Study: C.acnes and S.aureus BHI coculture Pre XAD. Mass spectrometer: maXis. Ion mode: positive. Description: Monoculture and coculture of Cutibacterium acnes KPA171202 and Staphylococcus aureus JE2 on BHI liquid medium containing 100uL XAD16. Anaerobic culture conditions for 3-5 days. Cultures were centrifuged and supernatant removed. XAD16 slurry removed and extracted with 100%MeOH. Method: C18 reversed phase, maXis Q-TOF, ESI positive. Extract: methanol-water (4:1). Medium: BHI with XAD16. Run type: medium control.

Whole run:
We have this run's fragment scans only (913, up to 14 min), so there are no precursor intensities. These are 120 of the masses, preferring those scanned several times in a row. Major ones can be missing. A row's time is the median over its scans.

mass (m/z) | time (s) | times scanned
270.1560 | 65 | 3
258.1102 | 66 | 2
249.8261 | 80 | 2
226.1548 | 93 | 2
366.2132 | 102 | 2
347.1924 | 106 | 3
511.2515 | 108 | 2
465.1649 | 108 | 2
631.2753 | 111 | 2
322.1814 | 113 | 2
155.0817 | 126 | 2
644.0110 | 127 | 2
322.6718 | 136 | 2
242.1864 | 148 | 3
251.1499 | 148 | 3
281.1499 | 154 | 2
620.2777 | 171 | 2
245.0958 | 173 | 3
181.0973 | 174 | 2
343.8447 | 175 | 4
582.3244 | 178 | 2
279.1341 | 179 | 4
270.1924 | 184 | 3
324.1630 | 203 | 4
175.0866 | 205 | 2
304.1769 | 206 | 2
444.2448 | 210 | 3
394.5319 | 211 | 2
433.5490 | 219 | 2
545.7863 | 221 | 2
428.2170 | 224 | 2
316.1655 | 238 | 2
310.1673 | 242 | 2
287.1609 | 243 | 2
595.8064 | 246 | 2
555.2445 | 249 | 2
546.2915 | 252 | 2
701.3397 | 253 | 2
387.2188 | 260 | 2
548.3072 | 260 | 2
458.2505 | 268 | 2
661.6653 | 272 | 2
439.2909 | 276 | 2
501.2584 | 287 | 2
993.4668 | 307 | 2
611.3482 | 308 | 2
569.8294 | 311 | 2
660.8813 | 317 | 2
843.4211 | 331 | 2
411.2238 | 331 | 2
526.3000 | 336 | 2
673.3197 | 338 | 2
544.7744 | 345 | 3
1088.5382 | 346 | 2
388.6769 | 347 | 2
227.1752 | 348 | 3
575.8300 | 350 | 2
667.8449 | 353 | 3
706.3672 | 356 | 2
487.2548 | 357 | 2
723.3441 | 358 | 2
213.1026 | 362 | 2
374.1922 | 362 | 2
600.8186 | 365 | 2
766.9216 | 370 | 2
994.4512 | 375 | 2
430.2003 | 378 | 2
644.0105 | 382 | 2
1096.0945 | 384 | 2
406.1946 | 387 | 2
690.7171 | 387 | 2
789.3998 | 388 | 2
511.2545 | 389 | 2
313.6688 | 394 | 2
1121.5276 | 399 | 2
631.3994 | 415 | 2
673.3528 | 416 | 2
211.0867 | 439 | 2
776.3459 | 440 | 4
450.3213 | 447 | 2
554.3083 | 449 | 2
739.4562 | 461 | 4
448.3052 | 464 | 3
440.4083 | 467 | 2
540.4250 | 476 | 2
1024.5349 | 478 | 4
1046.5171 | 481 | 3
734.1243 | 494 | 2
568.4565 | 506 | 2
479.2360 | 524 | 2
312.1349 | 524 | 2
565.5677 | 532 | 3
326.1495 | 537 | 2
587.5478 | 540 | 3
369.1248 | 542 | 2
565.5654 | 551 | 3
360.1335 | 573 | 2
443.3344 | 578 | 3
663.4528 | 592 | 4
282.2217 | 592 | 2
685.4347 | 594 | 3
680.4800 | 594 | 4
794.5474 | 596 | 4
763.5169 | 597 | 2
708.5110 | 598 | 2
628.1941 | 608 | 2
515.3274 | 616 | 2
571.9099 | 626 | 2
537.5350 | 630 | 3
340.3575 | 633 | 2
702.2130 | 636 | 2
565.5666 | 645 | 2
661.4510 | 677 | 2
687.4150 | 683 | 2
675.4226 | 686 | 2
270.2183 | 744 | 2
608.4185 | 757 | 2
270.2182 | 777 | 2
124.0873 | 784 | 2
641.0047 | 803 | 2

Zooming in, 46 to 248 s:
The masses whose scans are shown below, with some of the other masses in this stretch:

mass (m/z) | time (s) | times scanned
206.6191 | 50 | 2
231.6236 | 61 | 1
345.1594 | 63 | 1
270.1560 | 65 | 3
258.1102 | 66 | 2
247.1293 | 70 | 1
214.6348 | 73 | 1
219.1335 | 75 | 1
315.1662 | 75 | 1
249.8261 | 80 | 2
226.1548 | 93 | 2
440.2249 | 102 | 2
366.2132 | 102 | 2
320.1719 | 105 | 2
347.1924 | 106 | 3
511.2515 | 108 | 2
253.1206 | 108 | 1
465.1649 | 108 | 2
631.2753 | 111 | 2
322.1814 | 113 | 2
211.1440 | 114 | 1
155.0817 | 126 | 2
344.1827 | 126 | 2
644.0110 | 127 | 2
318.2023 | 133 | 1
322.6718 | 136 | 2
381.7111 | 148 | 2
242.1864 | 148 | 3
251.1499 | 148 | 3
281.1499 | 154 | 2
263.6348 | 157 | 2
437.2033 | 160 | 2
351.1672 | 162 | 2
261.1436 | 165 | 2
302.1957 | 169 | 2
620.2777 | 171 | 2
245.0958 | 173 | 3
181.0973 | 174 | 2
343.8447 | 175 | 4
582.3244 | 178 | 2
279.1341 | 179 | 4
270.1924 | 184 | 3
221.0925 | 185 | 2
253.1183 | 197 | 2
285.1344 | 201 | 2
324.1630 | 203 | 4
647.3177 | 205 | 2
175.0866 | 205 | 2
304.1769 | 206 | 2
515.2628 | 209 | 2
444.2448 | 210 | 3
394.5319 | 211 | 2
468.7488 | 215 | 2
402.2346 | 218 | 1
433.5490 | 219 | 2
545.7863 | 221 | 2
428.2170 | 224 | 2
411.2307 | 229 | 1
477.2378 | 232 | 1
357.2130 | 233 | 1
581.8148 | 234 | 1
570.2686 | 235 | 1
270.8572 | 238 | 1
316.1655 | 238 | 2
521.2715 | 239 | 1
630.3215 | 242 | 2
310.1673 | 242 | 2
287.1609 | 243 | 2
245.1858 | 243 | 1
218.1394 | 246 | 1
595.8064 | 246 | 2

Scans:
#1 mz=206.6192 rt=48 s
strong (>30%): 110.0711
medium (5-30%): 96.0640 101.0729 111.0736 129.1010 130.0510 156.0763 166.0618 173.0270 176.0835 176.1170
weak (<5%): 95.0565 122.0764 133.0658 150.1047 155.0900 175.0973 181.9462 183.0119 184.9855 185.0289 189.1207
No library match. Formula: undetermined.

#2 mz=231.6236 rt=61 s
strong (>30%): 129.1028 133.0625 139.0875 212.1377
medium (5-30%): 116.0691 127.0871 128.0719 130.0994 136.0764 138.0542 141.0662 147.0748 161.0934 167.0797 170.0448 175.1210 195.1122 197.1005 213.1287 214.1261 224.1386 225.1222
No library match. Formula: undetermined.

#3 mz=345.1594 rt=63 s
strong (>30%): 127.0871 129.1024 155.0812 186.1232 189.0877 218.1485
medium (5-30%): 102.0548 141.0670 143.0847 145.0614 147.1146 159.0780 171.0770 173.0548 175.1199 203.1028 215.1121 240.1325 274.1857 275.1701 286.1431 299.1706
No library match. Formula: undetermined. Small ions: 173.0548 C6H9N2O4+, 143.0847 C11H11+, 127.0871 C6H11N2O+, 102.0548 C4H8NO2+.

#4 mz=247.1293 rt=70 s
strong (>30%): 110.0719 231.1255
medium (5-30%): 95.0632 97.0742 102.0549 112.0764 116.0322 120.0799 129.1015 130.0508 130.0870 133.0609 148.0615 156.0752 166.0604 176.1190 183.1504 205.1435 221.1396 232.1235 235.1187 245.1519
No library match. Formula: undetermined. Small ions: 130.0870 C6H12NO2+, 130.0508 C5H8NO3+, 112.0764 C6H10NO+, 102.0549 C4H8NO2+.

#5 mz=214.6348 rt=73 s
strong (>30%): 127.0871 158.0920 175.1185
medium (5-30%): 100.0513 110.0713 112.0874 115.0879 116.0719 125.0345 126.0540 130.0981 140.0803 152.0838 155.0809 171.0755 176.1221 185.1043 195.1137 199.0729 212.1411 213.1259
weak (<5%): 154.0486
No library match. Formula: undetermined.

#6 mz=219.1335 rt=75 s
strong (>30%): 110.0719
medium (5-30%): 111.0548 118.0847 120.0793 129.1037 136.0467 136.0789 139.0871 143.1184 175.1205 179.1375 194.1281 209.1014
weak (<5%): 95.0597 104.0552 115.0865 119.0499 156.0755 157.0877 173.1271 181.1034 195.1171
The ion at 110.0719 would be the monomer if this is a proton-bound dimer. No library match. Formula candidates: C9H19N2O4+, score 0.55. Top candidate: [M+H]+ of C9H18N2O4. Assuming C9H19N2O4+: fragments: 143.1184 C7H15N2O+, 139.0871 C7H11N2O+, 119.0499 C8H7O+, 111.0548 C5H7N2O+, 95.0597 C5H7N2+.

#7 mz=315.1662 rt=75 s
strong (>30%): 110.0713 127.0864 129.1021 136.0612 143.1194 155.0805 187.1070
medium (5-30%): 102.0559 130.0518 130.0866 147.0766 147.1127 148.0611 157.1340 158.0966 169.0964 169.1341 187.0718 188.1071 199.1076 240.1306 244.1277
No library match. Formula candidates: C13H23N4O5+, score 0.22. Small ions: 169.1341 C9H17N2O+, 158.0966 C11H12N+, 157.1340 C8H17N2O+, 147.1127 C6H15N2O2+, 130.0866 C6H12NO2+, 102.0559 C4H8NO2+.

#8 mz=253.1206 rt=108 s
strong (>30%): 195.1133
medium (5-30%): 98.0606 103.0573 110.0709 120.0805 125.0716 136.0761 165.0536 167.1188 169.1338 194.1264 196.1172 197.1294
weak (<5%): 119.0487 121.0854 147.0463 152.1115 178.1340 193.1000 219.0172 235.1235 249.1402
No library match. Formula candidates: C10H22O5P+, score 0.15. Small ions: 167.1188 C9H15N2O+, 136.0761 C8H10NO+, 125.0716 C6H9N2O+, 120.0805 C8H10N+, 110.0709 C5H8N3+, 98.0606 C5H8NO+. Commonly read as 136.0761 (tyrosine immonium), 120.0805 (phenylalanine immonium), 110.0709 (histidine immonium), though other structures fit.

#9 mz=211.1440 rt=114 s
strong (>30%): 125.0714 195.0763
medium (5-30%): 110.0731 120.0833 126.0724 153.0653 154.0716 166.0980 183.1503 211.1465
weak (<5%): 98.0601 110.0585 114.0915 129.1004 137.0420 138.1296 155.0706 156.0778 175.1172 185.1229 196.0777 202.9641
Likely Cyclo(proline-leucine), CC(C)CC1NC(=O)C2CCCN2C1=O or a close isomer (C11H18N2O2, [M+H]+).
Annotated peaks: 98.0601 C5H8NO+; 114.0915 C6H12NO+ loss of C5H7NO; 125.0714 C6H9N2O+ loss of C5H10O; 153.0653 C7H9N2O2+ loss of C4H10; 166.0980 C10H14O2+•; 183.1503 C10H19N2O+ loss of CO; 211.1465 C11H19N2O2+ (precursor)

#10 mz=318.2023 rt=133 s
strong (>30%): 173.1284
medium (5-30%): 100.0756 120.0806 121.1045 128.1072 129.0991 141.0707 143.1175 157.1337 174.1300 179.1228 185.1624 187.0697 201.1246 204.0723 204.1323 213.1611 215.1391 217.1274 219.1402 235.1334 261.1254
Likely formula C14H27N3O5 ([M+H]+, ion C14H28N3O5+).
Annotated peaks: 100.0756 C5H10NO+; 120.0806 C8H10N+; 128.1072 C7H14NO+; 141.0707 C11H9+; 143.1175 C7H15N2O+; 157.1337 C8H17N2O+; 173.1284 C8H17N2O2+; 201.1246 C9H17N2O3+; 215.1391 C10H19N2O3+
Chance of each structure for C14H27N3O5 [M+H]+: Ser-Leu-Val, CC(C)CC(NC(=O)C(N)CO)C(=O)NC(C(=O)O)C(C)C (10%); Ser-Ile-Val, CCC(C)C(NC(=O)C(N)CO)C(=O)NC(C(=O)O)C(C)C (4%); Thr-Val-Val, CC(C)C(NC(=O)C(NC(=O)C(N)C(C)O)C(C)C)C(=O)O (4%); Val-Leu-Ser, CC(C)CC(NC(=O)C(N)C(C)C)C(=O)NC(CO)C(=O)O (3%); not listed (79%)

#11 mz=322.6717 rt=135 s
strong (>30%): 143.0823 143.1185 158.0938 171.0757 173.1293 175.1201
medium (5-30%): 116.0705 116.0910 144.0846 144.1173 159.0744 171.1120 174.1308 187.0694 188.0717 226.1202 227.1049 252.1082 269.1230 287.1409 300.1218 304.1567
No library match. Formula: undetermined. Small ions: 116.0705 C5H10NO2+.

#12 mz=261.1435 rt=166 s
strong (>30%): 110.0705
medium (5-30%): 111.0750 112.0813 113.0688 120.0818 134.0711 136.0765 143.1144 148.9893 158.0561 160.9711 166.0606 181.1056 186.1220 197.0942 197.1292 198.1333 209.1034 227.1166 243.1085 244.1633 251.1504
Best ion formula, uncertain: C11H21N2O5+. A better scan would help confirm this. Much of the strong signal is not assigned to this ion.

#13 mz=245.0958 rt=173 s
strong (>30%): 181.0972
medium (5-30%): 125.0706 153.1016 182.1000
[M+H]+ of C10H16N2O3S; a weak lead is Cyclo(L-Pro-OMet), C[S+]([O-])CCC1NC(=O)C2CCCN2C1=O or something close to it. Likely class: Carboxylic acids and derivatives.
Annotated peaks: 125.0706 C6H9N2O+; 153.1016 C8H13N2O+ loss of C2H4O2S; 181.0972 C9H13N2O2+ loss of CH4OS

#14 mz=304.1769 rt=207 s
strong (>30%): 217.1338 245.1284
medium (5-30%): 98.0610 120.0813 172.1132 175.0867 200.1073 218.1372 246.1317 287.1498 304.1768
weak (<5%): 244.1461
Likely N=C(N)NCCCC1NC(=O)C(Cc2ccccc2)NC1=O or a close isomer (C15H21N5O2, [M+H]+). Likely class: Carboxylic acids and derivatives.
Annotated peaks: 98.0610 C5H8NO+; 120.0813 C8H10N+; 175.0867 C10H11N2O+; 200.1073 C13H14NO+; 217.1338 C13H17N2O+ loss of C2H5N3O; 245.1284 C14H17N2O2+ loss of CH5N3; 287.1498 C15H19N4O2+ loss of NH3; 304.1768 C15H22N5O2+ (precursor)

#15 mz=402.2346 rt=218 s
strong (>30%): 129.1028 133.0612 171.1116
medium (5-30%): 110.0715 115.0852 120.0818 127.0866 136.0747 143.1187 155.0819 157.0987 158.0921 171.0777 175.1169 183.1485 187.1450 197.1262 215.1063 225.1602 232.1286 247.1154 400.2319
Likely formula C17H31N5O6 ([M+H]+, ion C17H32N5O6+).
Annotated peaks: 110.0715 C5H8N3+; 127.0866 C6H11N2O+; 129.1028 C6H13N2O+; 133.0612 C4H9N2O3+; 143.1187 C7H15N2O+; 155.0819 C7H11N2O2+; 158.0921 C6H12N3O2+; 183.1485 C10H19N2O+; 187.1450 C9H19N2O2+; 215.1063 C14H15O2+; 225.1602 C12H21N2O2+; 232.1286 C9H18N3O4+

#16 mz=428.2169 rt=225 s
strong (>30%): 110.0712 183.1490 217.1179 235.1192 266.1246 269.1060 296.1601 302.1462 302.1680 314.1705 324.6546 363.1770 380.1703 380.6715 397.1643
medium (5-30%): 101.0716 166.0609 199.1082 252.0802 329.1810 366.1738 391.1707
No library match. Formula: undetermined. Small ions: 101.0716 C4H9N2O+.

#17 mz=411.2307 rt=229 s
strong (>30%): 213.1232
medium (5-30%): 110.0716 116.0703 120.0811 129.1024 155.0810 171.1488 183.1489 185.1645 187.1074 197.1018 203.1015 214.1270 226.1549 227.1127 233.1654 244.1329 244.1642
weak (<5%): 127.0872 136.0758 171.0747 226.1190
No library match. Formula: undetermined. Small ions: 129.1024 C6H13N2O+, 120.0811 C8H10N+, 116.0703 C5H10NO2+.

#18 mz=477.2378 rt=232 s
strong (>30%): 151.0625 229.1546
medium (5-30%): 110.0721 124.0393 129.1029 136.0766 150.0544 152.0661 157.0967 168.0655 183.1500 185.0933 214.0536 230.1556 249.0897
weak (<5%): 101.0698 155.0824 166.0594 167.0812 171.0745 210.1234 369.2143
Likely formula C20H36N4O7S ([M+H]+, ion C20H37N4O7S+). Likely class: Polypeptides.
Annotated peaks: 110.0721 C5H8N3+; 124.0393 C6H6NO2+; 129.1029 C6H13N2O+; 136.0766 C8H10NO+; 150.0544 C8H8NO2+; 151.0625 C8H9NO2+•; 157.0967 C7H13N2O2+; 167.0812 C8H11N2O2+; 168.0655 C8H10NO3+; 183.1500 C10H19N2O+; 214.0536 C9H12NO3S+; 229.1546 C11H21N2O3+
Chance of each structure for C20H36N4O7S [M+H]+: CCC(C)C(NC(=O)C1CCCN1C(=O)C(CCS(C)=O)NC(=O)C(N)C(C)O)C(=O)O (in silico) (8%); CC(C)CC(NC(=O)C1CCCN1C(=O)C(CCS(C)=O)NC(=O)C(N)C(C)O)C(=O)O (in silico) (3%); not listed (89%)

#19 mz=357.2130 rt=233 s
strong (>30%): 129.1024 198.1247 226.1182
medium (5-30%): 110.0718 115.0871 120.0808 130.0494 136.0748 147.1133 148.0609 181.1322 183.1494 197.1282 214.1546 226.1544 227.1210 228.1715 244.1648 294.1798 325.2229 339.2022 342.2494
Likely formula C16H28N4O5 ([M+H]+, ion C16H29N4O5+).
Annotated peaks: 110.0718 C5H8N3+; 115.0871 C5H11N2O+; 120.0808 C8H10N+; 129.1024 C6H13N2O+; 130.0494 C5H8NO3+; 147.1133 C6H15N2O2+; 148.0609 C5H10NO4+; 183.1494 C10H19N2O+; 197.1282 C10H17N2O2+; 214.1546 C10H20N3O2+; 226.1182 C10H16N3O3+; 226.1544 C11H20N3O2+; 228.1715 C11H22N3O2+; 244.1648 C11H22N3O3+; 294.1798 C15H24N3O3+ loss of CH5NO2; 339.2022 C16H27N4O4+ loss of H2O
Chance of each structure for C16H28N4O5 [M+H]+: Pro-Gln-Ile, CCC(C)C(NC(=O)C(CCC(N)=O)NC(=O)C1CCCN1)C(=O)O (16%); not listed (84%)

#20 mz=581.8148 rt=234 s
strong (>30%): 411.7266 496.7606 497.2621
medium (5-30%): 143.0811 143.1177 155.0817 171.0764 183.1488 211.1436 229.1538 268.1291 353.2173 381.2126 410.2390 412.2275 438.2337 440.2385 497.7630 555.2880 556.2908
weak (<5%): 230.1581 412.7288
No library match. Formula: undetermined. Small ions: 171.0764 C7H11N2O3+, 143.0811 C6H11N2O2+.

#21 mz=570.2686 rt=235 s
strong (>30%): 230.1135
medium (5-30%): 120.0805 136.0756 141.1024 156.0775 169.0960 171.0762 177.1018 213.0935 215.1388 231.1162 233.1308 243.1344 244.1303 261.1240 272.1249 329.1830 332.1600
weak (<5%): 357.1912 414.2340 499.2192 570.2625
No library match. Formula: undetermined. Small ions: 171.0762 C7H11N2O3+, 120.0805 C8H10N+.

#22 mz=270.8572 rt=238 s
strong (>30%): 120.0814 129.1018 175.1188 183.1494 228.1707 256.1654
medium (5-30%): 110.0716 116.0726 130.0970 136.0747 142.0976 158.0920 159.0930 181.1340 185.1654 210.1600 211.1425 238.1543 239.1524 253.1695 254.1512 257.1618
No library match. Formula: undetermined.

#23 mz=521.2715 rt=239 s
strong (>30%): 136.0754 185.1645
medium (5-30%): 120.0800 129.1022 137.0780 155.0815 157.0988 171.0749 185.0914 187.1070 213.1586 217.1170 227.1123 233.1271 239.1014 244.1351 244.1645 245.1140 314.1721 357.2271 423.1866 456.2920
Best ion formula, uncertain: C24H37N6O7+. This ion alone may not settle the call.
Annotated peaks: 120.0800 C8H10N+; 129.1022 C6H13N2O+; 136.0754 C8H10NO+; 155.0815 C7H11N2O2+; 171.0749 C5H9N5O2+•; 185.0914 C8H13N2O3+; 185.1645 C10H21N2O+; 187.1070 C8H15N2O3+; 227.1123 C8H19O7+; 314.1721 C14H24N3O5+; 423.1866 C19H27N4O7+ loss of C5H10N2

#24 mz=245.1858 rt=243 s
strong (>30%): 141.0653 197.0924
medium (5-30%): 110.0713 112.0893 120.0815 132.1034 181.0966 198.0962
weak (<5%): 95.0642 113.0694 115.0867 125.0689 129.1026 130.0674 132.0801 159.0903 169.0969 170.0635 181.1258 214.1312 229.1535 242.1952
Best ion formula, uncertain: C12H25N2O3+. The call may need more than this one scan. Much of the strong signal is not assigned to this ion.

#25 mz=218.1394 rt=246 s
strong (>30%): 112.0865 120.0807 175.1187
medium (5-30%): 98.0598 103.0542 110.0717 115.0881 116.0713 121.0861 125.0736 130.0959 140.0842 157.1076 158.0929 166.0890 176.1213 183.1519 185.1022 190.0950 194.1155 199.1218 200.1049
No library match. Formula: undetermined. Small ions: 116.0713 C5H10NO2+, 112.0865 C5H10N3+.

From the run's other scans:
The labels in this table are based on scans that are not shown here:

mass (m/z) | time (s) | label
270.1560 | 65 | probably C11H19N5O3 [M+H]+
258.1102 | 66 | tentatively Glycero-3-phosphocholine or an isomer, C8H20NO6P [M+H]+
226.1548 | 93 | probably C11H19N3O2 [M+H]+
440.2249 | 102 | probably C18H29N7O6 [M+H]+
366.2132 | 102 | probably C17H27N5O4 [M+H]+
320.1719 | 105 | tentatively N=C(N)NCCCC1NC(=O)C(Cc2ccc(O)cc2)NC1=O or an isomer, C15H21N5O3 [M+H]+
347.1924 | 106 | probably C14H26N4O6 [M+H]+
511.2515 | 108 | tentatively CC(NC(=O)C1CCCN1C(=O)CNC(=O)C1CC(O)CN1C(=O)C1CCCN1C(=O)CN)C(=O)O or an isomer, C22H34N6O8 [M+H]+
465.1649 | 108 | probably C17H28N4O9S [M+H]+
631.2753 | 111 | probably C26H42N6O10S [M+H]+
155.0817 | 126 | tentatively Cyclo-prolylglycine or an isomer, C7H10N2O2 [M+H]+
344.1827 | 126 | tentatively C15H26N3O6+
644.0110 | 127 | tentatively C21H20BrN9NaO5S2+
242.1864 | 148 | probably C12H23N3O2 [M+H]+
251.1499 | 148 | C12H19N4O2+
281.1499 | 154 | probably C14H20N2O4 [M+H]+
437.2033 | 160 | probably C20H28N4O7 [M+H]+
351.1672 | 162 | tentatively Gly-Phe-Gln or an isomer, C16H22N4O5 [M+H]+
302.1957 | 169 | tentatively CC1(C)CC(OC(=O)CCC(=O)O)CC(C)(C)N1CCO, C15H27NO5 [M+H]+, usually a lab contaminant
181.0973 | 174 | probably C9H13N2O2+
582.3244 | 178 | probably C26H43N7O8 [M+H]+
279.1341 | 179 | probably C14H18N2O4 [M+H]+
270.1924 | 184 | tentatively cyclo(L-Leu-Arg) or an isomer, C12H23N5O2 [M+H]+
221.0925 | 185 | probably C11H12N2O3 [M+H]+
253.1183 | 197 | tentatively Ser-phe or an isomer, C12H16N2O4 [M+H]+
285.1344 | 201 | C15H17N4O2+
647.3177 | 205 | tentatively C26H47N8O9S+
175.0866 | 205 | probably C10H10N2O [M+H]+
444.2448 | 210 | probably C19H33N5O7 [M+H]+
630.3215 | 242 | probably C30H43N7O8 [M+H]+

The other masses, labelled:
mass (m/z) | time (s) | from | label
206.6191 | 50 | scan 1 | no label
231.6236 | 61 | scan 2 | no label
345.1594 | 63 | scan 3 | no label
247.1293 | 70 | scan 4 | no label
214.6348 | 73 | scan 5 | no label
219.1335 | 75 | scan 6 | no label
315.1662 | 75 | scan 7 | no label
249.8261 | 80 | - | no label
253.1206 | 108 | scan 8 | no label
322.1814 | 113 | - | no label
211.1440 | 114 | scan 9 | likely Cyclo(proline-leucine) or an isomer, C11H18N2O2 [M+H]+
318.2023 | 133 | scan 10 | probably C14H27N3O5 [M+H]+
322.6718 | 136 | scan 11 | no label
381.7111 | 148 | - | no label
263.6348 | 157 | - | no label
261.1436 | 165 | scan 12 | tentatively C11H21N2O5+ (the spectrum may be mixed)
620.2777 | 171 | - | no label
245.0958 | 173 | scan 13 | tentatively Cyclo(L-Pro-OMet) or an isomer, C10H16N2O3S [M+H]+
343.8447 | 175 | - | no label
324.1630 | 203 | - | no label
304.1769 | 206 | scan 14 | likely N=C(N)NCCCC1NC(=O)C(Cc2ccccc2)NC1=O or an isomer, C15H21N5O2 [M+H]+
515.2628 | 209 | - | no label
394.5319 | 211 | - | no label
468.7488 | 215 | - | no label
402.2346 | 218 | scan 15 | probably C17H31N5O6 [M+H]+
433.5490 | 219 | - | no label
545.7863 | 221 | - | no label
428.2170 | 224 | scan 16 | no label
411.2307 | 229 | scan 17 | no label
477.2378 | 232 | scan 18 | probably C20H36N4O7S [M+H]+
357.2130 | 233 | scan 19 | probably C16H28N4O5 [M+H]+
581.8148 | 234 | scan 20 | no label
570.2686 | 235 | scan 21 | no label
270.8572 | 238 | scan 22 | no label
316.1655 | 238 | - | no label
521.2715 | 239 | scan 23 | tentatively C24H37N6O7+
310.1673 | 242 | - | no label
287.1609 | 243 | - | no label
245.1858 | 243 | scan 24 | tentatively C12H25N2O3+ (the spectrum may be mixed)
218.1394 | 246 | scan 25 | no label
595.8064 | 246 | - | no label